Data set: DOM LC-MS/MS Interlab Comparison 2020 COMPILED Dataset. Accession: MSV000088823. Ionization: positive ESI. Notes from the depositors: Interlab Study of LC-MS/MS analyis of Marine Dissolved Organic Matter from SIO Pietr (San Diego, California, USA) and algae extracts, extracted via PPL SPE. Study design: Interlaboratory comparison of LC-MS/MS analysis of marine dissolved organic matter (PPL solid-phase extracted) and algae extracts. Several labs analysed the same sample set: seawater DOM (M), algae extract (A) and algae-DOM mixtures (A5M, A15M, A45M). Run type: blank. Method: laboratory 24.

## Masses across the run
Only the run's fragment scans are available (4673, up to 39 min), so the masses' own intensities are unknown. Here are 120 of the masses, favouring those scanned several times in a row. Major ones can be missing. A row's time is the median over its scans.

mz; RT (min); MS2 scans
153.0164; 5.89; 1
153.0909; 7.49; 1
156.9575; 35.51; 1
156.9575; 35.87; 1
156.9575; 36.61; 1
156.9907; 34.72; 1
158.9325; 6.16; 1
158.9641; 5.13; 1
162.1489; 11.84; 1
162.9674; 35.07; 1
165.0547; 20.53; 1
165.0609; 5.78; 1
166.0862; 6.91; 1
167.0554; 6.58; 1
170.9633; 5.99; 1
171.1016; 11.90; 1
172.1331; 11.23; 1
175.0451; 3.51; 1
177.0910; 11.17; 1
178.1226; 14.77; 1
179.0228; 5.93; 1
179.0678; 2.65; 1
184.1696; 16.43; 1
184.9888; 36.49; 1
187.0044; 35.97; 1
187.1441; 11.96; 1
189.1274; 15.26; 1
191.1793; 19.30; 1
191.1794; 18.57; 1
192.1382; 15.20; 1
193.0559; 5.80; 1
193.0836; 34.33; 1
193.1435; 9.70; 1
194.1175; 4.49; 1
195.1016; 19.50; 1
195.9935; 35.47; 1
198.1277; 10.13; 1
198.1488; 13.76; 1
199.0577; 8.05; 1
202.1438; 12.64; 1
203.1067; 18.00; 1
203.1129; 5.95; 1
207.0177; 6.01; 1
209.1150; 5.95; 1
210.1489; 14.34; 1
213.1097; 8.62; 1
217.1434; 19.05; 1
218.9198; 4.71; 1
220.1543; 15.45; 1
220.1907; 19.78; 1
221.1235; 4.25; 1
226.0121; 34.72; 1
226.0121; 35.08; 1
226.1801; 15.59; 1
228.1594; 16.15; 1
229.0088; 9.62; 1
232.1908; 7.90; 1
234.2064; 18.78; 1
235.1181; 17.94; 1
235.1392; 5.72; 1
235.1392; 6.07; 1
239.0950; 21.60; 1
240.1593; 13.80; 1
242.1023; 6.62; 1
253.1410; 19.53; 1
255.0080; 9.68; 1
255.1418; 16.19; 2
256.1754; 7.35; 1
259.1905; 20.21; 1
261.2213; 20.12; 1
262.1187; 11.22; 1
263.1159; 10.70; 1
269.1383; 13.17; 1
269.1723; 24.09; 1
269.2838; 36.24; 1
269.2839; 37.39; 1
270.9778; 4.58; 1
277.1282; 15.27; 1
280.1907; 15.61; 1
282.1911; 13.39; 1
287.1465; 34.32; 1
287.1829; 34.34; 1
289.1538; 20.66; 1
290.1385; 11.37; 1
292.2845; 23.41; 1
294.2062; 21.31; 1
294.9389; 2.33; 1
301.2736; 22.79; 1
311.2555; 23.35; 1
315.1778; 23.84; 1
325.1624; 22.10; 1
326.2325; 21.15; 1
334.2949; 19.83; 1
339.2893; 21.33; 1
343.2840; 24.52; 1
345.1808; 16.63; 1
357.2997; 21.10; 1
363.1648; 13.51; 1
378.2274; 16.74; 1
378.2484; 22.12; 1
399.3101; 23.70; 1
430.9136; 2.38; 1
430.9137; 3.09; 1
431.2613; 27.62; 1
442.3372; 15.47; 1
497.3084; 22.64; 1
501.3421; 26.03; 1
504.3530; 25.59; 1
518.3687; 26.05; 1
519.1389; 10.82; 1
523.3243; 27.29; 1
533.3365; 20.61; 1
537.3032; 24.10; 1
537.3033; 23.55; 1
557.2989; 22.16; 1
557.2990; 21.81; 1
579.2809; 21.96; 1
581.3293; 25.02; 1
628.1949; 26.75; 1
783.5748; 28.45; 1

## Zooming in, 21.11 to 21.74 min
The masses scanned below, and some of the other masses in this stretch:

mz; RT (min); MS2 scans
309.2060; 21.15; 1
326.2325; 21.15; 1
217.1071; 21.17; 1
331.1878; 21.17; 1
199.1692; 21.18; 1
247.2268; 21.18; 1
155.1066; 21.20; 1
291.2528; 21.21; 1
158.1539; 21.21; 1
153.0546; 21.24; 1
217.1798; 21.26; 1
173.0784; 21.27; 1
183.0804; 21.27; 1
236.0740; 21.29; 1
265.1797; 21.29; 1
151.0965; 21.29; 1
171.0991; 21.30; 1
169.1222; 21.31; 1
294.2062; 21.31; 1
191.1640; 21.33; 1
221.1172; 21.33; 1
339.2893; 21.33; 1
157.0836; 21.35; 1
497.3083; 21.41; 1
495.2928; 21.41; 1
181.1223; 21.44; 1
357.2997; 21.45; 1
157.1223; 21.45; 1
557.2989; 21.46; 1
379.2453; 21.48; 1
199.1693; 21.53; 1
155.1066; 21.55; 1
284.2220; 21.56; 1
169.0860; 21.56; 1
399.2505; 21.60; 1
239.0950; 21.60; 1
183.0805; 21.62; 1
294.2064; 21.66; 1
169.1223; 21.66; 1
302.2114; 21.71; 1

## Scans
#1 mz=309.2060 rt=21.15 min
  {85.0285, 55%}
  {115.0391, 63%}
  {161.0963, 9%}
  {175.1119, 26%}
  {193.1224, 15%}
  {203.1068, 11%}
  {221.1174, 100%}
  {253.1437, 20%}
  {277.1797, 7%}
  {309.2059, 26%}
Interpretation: Composition C18H29O4+; not identified further. Confidence 0.97.
Peaks: 85.0285 C4H5O2+; 115.0391 C5H7O3+; 161.0963 C11H13O+; 175.1119 C12H15O+; 193.1224 C12H17O2+; 221.1174 C13H17O3+; 253.1437 C14H21O4+; 277.1797 C17H25O3+; 309.2059 C18H29O4+ precursor

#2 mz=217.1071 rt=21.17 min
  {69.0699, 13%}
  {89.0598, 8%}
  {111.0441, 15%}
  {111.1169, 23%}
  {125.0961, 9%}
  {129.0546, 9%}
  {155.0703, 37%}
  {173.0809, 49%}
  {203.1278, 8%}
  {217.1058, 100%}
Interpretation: Tentative composition C10H17O5+. Confidence 0.82.
Peaks: 69.0699 C5H9+; 89.0598 C4H9O2+; 111.0441 C6H7O2+; 111.1169 C8H15+; 125.0961 C8H13O+; 129.0546 C6H9O3+; 155.0703 C8H11O3+; 173.0809 C8H13O4+; 217.1058 C10H17O5+ precursor

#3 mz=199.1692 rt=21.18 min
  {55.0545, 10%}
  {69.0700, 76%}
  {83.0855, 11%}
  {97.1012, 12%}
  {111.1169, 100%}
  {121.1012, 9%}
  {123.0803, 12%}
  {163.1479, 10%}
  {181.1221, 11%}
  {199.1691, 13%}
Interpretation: Composition C12H23O2+; not identified further. Confidence 1.00.
Peaks: 55.0545 C4H7+; 69.0700 C5H9+; 83.0855 C6H11+; 97.1012 C7H13+; 111.1169 C8H15+; 121.1012 C9H13+; 163.1479 C12H19+; 199.1691 C12H23O2+ precursor

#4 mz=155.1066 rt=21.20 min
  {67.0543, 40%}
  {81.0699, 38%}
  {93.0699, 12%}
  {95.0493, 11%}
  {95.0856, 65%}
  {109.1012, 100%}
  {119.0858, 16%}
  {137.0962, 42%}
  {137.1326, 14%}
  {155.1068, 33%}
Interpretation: Composition C9H15O2+; not identified further. Confidence 1.00.
Peaks: 67.0543 C5H7+; 81.0699 C6H9+; 93.0699 C7H9+; 95.0493 C6H7O+; 95.0856 C7H11+; 109.1012 C8H13+; 119.0858 C9H11+; 137.0962 C9H13O+; 155.1068 C9H15O2+ precursor

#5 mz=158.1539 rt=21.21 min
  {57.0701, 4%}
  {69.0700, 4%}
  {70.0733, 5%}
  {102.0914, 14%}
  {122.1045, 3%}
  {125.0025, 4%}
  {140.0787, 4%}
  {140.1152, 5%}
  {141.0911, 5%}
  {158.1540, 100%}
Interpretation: C9H20NO+; most likely C9H19NO as [M+H]+. No structure assigned.

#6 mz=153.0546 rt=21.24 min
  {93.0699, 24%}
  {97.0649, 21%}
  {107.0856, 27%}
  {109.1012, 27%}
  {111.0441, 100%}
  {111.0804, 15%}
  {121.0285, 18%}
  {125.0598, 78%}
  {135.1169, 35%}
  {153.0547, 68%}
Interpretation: C8H9O3+; most likely C8H8O3 as [M+H]+. No structure assigned. Confidence 0.74.
Peaks: 97.0649 C6H9O+; 111.0441 C6H7O2+; 121.0285 C7H5O2+; 125.0598 C7H9O2+; 153.0547 C8H9O3+ precursor

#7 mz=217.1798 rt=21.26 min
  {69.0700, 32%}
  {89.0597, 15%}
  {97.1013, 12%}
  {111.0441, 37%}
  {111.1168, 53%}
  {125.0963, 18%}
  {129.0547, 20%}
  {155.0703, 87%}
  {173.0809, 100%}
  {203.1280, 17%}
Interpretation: C12H25O3+; most likely C12H24O3 as [M+H]+. No structure assigned.

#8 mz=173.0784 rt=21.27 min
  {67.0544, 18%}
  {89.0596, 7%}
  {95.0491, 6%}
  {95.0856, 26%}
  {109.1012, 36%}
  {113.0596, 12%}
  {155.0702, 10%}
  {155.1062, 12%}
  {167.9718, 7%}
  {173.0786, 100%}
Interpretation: C6H14NaO4+; most likely C6H14O4 as [M+Na]+. No structure assigned.

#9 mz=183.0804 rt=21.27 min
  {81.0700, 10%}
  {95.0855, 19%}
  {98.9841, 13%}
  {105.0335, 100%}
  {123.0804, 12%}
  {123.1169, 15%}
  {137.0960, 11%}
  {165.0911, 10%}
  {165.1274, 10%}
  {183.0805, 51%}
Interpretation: [M+H]+ of C13H10O; a weak lead is Benzophenone, O=C(c1ccccc1)c1ccccc1 or something close to it. Confidence 0.50.
Peaks: 105.0335 C7H5O+; 183.0805 C13H11O+ precursor
Candidates for C13H10O [M+H]+, with the chance of each: Benzophenone, O=C(c1ccccc1)c1ccccc1 (0.36); something else (0.64)

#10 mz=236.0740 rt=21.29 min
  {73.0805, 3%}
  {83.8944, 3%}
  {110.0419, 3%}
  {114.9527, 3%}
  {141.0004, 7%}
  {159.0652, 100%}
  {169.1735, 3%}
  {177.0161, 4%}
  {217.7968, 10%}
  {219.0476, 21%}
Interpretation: Tentative composition C12H14NO2S+. This ion alone may not settle the call. Much of the strong signal is not assigned to this ion.

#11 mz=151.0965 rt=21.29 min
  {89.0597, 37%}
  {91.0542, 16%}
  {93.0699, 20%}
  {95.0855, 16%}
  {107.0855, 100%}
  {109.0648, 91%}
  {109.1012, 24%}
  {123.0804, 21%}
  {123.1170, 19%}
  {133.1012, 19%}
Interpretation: C6H15O4+; most likely C6H14O4 as [M+H]+. No structure assigned. Much of the strong signal is not assigned to this ion.

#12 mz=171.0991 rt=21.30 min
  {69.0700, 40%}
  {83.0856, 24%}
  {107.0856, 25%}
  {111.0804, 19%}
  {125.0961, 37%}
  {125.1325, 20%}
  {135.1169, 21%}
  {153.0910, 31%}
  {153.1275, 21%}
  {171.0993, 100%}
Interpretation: No formula scored well. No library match.

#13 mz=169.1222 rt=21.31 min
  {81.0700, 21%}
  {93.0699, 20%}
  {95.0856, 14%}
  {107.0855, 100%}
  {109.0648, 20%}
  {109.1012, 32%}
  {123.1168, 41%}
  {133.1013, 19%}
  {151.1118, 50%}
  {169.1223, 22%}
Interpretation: C10H17O2+; most likely C10H16O2 as [M+H]+. No structure assigned. Confidence 0.97.
Peaks: 81.0700 C6H9+; 93.0699 C7H9+; 95.0856 C7H11+; 107.0855 C8H11+; 109.0648 C7H9O+; 109.1012 C8H13+; 123.1168 C9H15+; 133.1013 C10H13+; 151.1118 C10H15O+; 169.1223 C10H17O2+ precursor

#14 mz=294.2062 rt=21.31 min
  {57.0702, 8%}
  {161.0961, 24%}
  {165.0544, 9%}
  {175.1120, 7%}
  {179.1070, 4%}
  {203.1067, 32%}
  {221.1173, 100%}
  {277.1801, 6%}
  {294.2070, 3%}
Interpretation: Composition C17H28NO3+; not identified further. Confidence 1.00.
Peaks: 57.0702 C4H9+; 161.0961 C11H13O+; 165.0544 C9H9O3+; 175.1120 C12H15O+; 221.1173 C13H17O3+; 277.1801 C17H25O3+; 294.2070 C17H28NO3+ precursor

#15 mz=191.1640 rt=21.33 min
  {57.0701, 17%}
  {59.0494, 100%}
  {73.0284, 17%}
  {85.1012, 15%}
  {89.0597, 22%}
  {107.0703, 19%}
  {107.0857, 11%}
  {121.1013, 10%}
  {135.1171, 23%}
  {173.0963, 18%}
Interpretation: C10H23O3+; most likely C10H22O3 as [M+H]+. No structure assigned. Confidence 0.93.
Peaks: 57.0701 C4H9+; 59.0494 C3H7O+; 73.0284 C3H5O2+; 85.1012 C6H13+; 89.0597 C4H9O2+; 107.0703 C4H11O3+; 107.0857 C8H11+; 121.1013 C9H13+

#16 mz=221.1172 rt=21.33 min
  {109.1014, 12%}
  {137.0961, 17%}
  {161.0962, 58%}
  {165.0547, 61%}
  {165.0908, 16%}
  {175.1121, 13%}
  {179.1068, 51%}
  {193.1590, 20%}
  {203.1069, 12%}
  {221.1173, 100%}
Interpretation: Composition C13H17O3+; not identified further. Confidence 1.00.
Peaks: 109.1014 C8H13+; 137.0961 C9H13O+; 161.0962 C11H13O+; 165.0547 C9H9O3+; 165.0908 C10H13O2+; 175.1121 C12H15O+; 179.1068 C11H15O2+; 203.1069 C13H15O2+; 221.1173 C13H17O3+ precursor

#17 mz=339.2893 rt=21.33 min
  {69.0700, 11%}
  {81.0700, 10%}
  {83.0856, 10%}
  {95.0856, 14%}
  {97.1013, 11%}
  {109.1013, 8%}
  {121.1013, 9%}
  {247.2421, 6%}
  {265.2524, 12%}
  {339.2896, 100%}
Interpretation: C21H39O3+; most likely C21H40O4 as [M+H-H2O]+. No structure assigned. Confidence 0.96. Likely class: Glycerolipids.
Peaks: 69.0700 C5H9+; 81.0700 C6H9+; 83.0856 C6H11+; 95.0856 C7H11+; 97.1013 C7H13+; 109.1013 C8H13+; 121.1013 C9H13+; 247.2421 C18H31+; 265.2524 C18H33O+; 339.2896 C21H39O3+ precursor

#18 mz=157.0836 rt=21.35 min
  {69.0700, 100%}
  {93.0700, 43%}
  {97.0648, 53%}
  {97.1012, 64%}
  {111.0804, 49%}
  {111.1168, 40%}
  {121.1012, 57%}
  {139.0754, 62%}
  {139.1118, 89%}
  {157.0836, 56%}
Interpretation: C6H14NaO3+; most likely C6H14O3 as [M+Na]+. No structure assigned.

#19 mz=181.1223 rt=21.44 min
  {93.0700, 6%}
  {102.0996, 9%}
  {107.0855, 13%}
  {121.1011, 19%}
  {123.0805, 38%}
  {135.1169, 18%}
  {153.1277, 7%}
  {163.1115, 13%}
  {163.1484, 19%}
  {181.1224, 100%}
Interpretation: C11H17O2+; most likely C11H16O2 as [M+H]+. No structure assigned. Confidence 0.86.
Peaks: 93.0700 C7H9+; 107.0855 C8H11+; 121.1011 C9H13+; 123.0805 C8H11O+; 135.1169 C10H15+; 153.1277 C10H17O+; 163.1115 C11H15O+; 181.1224 C11H17O2+ precursor
Candidates for C11H16O2 [M+H]+, with the chance of each: Dihydroactinidiolide, CC1(C)CCCC2(C)OC(=O)C=C12 (0.20); 3-(2,5-dimethylcyclohexa-1,5-dien-1-yl)propanoic acid, CC1=CC(CCC(=O)O)=C(C)CC1 (0.04); 6-butyl-3,3a,6,6a-tetrahydrocyclopenta[b]furan-2-one, CCCCC1C=CC2CC(=O)OC12 (0.04); something else (0.72)

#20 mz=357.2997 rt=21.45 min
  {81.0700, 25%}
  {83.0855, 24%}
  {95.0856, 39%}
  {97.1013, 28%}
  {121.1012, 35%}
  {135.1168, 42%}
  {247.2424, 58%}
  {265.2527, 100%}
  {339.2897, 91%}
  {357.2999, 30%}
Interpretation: MG 18:1, C21H40O4, [M+H]+ (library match). Double-bond position and branching are not determined. (monoacylglycerol).
Peaks: 81.0700 C6H9+; 83.0855 C6H11+; 95.0856 C7H11+; 97.1013 C7H13+; 121.1012 C9H13+; 135.1168 C10H15+; 247.2424 C18H31+; 265.2527 C18H33O+; 339.2897 C21H39O3+; 357.2999 C21H41O4+ precursor

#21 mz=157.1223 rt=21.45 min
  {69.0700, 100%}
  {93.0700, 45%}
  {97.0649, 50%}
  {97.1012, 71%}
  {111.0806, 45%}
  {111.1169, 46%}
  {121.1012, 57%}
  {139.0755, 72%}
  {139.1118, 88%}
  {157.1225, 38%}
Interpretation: C9H17O2+; most likely C9H16O2 as [M+H]+. No structure assigned. Confidence 0.94. Likely class: Lactones.
Peaks: 69.0700 C5H9+; 93.0700 C7H9+; 97.0649 C6H9O+; 97.1012 C7H13+; 111.0806 C7H11O+; 111.1169 C8H15+; 121.1012 C9H13+; 139.1118 C9H15O+; 157.1225 C9H17O2+ precursor
Candidates for C9H16O2 [M+H]+, with the chance of each: Hept-trans-2-en-1-yl acetate, CCCCC=CCOC(C)=O (0.03); hex-2-en-1-yl propanoate, CCCC=CCOC(=O)CC (0.03); Delta-nonalactone, CCCCC1CCCC(=O)O1 (0.03); Allyl hexanoate, C=CCOC(=O)CCCCC (0.03); something else (0.88)

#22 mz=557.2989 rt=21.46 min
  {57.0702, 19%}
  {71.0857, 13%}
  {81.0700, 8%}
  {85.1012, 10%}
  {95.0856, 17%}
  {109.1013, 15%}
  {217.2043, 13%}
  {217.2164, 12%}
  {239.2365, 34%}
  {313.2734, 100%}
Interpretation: Probably SQMG 16:0, C25H48O11S, as [M+H]+. Confidence 0.72.
Peaks: 57.0702 C4H9+; 71.0857 C5H11+; 81.0700 C6H9+; 85.1012 C6H13+; 95.0856 C7H11+; 109.1013 C8H13+; 217.2164 C13H29O2+; 239.2365 C16H31O+; 313.2734 C19H37O3+

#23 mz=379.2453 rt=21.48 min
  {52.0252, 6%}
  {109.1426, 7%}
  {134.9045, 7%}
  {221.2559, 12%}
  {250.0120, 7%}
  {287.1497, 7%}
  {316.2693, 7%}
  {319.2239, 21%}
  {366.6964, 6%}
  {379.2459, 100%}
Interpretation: Tentative composition C20H36NaO5+. This ion alone may not settle the call.

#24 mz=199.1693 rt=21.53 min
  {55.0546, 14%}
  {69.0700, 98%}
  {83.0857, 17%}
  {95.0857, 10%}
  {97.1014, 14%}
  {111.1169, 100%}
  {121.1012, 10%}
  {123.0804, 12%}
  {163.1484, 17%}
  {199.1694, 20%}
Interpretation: Composition C12H23O2+; not identified further. Confidence 1.00.
Peaks: 55.0546 C4H7+; 69.0700 C5H9+; 83.0857 C6H11+; 95.0857 C7H11+; 97.1014 C7H13+; 111.1169 C8H15+; 121.1012 C9H13+; 163.1484 C12H19+; 199.1694 C12H23O2+ precursor

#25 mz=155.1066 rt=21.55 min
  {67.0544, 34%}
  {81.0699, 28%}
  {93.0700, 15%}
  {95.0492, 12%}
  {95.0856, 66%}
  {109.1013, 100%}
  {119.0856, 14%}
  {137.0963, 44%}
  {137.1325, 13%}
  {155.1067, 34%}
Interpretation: C9H15O2+; most likely C9H14O2 as [M+H]+. No structure assigned. Confidence 0.82.
Peaks: 67.0544 C5H7+; 81.0699 C6H9+; 93.0700 C7H9+; 95.0492 C6H7O+; 95.0856 C7H11+; 109.1013 C8H13+; 119.0856 C9H11+; 137.0963 C9H13O+; 155.1067 C9H15O2+ precursor
Candidates for C9H14O2 [M+H]+, with the chance of each: 5-pent-1-enyloxolan-2-one, CCCC=CC1CCC(=O)O1 (0.18); something else (0.82)

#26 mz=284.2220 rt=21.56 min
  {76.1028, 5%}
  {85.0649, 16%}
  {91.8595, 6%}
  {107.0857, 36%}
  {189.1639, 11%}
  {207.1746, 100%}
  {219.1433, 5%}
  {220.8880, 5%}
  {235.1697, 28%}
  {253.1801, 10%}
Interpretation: Tentative composition C16H30NO3+. This ion alone may not settle the call. Confidence 0.83.
Peaks: 85.0649 C5H9O+; 107.0857 C8H11+; 189.1639 C14H21+; 207.1746 C14H23O+; 235.1697 C15H23O2+; 253.1801 C15H25O3+

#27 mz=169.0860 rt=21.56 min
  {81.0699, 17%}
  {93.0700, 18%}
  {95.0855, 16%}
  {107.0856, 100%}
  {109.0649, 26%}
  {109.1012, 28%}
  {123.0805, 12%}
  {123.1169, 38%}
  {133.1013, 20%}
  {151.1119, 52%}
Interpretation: C9H13O3+; most likely C9H12O3 as [M+H]+. No structure assigned. Confidence 0.76.
Peaks: 81.0699 C6H9+; 93.0700 C7H9+; 95.0855 C7H11+; 107.0856 C8H11+; 109.0649 C7H9O+; 123.0805 C8H11O+

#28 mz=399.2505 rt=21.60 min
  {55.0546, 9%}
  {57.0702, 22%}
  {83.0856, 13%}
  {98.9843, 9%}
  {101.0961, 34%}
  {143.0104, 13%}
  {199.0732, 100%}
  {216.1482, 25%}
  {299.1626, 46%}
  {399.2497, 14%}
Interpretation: [M+H]+ of C18H39O7P, probably Tri(butoxyethyl)phosphate, CCCCOCCOP(=O)(OCCOCCCC)OCCOCCCC. Confidence 0.87. Likely class: Organic phosphoric acids and derivatives.
Peaks: 55.0546 C4H7+; 57.0702 C4H9+ (piece *CCCC); 83.0856 C6H11+; 98.9843 H4O4P+; 101.0961 C6H13O+ (piece *CCOCCCC); 143.0104 C2H8O5P+; 199.0732 C6H16O5P+; 299.1626 C12H28O6P+ (piece *OP(=O)(OCCOCCCC)OCCOCCCC); 399.2497 C18H40O7P+ precursor
Candidates for C18H39O7P [M+H]+, with the chance of each: Tri(butoxyethyl)phosphate, CCCCOCCOP(=O)(OCCOCCCC)OCCOCCCC (0.87); something else (0.13)

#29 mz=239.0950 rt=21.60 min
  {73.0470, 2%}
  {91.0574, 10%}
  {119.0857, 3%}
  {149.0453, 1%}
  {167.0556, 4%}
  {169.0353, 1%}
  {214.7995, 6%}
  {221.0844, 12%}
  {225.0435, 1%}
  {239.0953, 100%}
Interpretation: Reads as siloxane background ion. Confidence 0.95.

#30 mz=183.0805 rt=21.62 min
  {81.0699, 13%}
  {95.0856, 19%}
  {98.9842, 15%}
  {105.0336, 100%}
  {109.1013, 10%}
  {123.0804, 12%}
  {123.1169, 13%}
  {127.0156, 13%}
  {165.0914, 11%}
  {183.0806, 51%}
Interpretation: C13H11O+; most likely C13H10O as [M+H]+. No structure assigned. Confidence 0.98.
Peaks: 105.0336 C7H5O+; 183.0806 C13H11O+ precursor
Candidates for C13H10O [M+H]+, with the chance of each: Benzophenone, O=C(c1ccccc1)c1ccccc1 (0.36); something else (0.64)

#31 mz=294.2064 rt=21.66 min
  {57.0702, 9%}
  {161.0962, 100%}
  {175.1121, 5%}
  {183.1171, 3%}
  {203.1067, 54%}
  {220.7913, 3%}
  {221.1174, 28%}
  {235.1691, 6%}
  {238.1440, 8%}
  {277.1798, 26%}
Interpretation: Composition C17H28NO3+; not identified further. Confidence 1.00.
Peaks: 57.0702 C4H9+; 161.0962 C11H13O+; 175.1121 C12H15O+; 221.1174 C13H17O3+; 235.1691 C15H23O2+; 238.1440 C13H20NO3+; 277.1798 C17H25O3+

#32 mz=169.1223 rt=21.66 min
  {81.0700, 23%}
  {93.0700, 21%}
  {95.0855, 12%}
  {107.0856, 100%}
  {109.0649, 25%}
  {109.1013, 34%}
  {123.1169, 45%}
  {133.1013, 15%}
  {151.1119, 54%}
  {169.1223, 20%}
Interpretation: C10H17O2+; most likely C10H16O2 as [M+H]+. No structure assigned. Confidence 0.96.
Peaks: 81.0700 C6H9+; 93.0700 C7H9+; 95.0855 C7H11+; 107.0856 C8H11+; 109.0649 C7H9O+; 109.1013 C8H13+; 123.1169 C9H15+; 133.1013 C10H13+; 151.1119 C10H15O+; 169.1223 C10H17O2+ precursor

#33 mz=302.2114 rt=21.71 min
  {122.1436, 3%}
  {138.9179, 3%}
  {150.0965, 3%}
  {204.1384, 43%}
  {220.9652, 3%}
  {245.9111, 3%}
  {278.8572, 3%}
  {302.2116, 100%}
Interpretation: C19H28NO2+; most likely C19H27NO2 as [M+H]+. No structure assigned. Confidence 0.74.
Peaks: 204.1384 C13H18NO+; 302.2116 C19H28NO2+ precursor

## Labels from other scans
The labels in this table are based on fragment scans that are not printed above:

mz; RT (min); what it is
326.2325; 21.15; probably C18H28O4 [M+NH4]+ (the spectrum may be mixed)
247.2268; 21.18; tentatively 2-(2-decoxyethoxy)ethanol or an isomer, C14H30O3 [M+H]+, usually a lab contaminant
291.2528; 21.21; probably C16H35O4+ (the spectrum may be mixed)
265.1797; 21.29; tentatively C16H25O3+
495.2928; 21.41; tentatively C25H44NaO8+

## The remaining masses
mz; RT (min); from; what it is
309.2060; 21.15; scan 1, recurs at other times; C18H29O4+ (perhaps background, or a peak's tail)
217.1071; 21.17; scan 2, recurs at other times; tentatively C10H17O5+ (perhaps background, or a peak's tail)
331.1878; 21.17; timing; probably [M+Na]+ of the molecule that gives 326.2325 (C18H28O4)
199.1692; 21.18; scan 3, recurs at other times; C12H23O2+ (perhaps background, or a peak's tail)
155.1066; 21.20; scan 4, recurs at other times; C9H15O2+ (perhaps background, or a peak's tail)
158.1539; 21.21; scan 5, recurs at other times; probably C9H19NO [M+H]+ (perhaps background, or a peak's tail)
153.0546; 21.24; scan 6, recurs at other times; probably C8H8O3 [M+H]+ (perhaps background, or a peak's tail)
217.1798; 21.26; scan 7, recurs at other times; probably C12H24O3 [M+H]+ (perhaps background, or a peak's tail)
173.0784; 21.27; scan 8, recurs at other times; probably C6H14O4 [M+Na]+ (perhaps background, or a peak's tail)
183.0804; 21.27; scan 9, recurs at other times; tentatively Benzophenone or an isomer, C13H10O [M+H]+, usually a lab contaminant (perhaps background, or a peak's tail)
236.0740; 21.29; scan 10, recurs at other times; tentatively C12H14NO2S+ (the spectrum may be mixed) (perhaps background, or a peak's tail)
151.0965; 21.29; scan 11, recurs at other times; probably C6H14O4 [M+H]+ (the spectrum may be mixed) (perhaps background, or a peak's tail)
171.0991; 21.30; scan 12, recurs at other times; unlabelled (perhaps background, or a peak's tail)
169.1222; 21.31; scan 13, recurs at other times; probably C10H16O2 [M+H]+ (perhaps background, or a peak's tail)
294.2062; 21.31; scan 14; C17H28NO3+
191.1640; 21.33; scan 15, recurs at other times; probably C10H22O3 [M+H]+ (perhaps background, or a peak's tail)
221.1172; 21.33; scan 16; C13H17O3+
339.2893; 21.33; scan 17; probably C21H40O4 [M+H-H2O]+
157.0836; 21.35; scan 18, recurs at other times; probably C6H14O3 [M+Na]+ (perhaps background, or a peak's tail)
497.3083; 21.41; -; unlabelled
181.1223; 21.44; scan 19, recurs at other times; probably C11H16O2 [M+H]+ (perhaps background, or a peak's tail)
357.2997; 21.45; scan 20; putatively MG 18:1, C21H40O4 [M+H]+
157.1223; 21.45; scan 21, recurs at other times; probably C9H16O2 [M+H]+ (perhaps background, or a peak's tail)
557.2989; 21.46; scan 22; likely SQMG 16:0, C25H48O11S [M+H]+
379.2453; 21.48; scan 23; tentatively C20H36NaO5+
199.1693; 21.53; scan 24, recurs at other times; C12H23O2+ (perhaps background, or a peak's tail)
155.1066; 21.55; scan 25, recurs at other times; probably C9H14O2 [M+H]+ (perhaps background, or a peak's tail)
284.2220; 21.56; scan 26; tentatively C16H30NO3+
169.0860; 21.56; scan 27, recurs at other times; probably C9H12O3 [M+H]+ (perhaps background, or a peak's tail)
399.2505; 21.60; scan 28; likely Tri(butoxyethyl)phosphate, C18H39O7P [M+H]+, usually a lab contaminant
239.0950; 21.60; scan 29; probably a siloxane background ion
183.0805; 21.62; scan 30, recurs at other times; probably C13H10O [M+H]+ (perhaps background, or a peak's tail)
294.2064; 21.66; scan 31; C17H28NO3+
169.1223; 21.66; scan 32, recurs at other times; probably C10H16O2 [M+H]+ (perhaps background, or a peak's tail)
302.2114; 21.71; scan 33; probably C19H27NO2 [M+H]+

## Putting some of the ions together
- At 21.15 min, 2 masses probably come from one molecule, C18H28O4: 326.2325 [M+NH4]+ and 331.1878 [M+Na]+.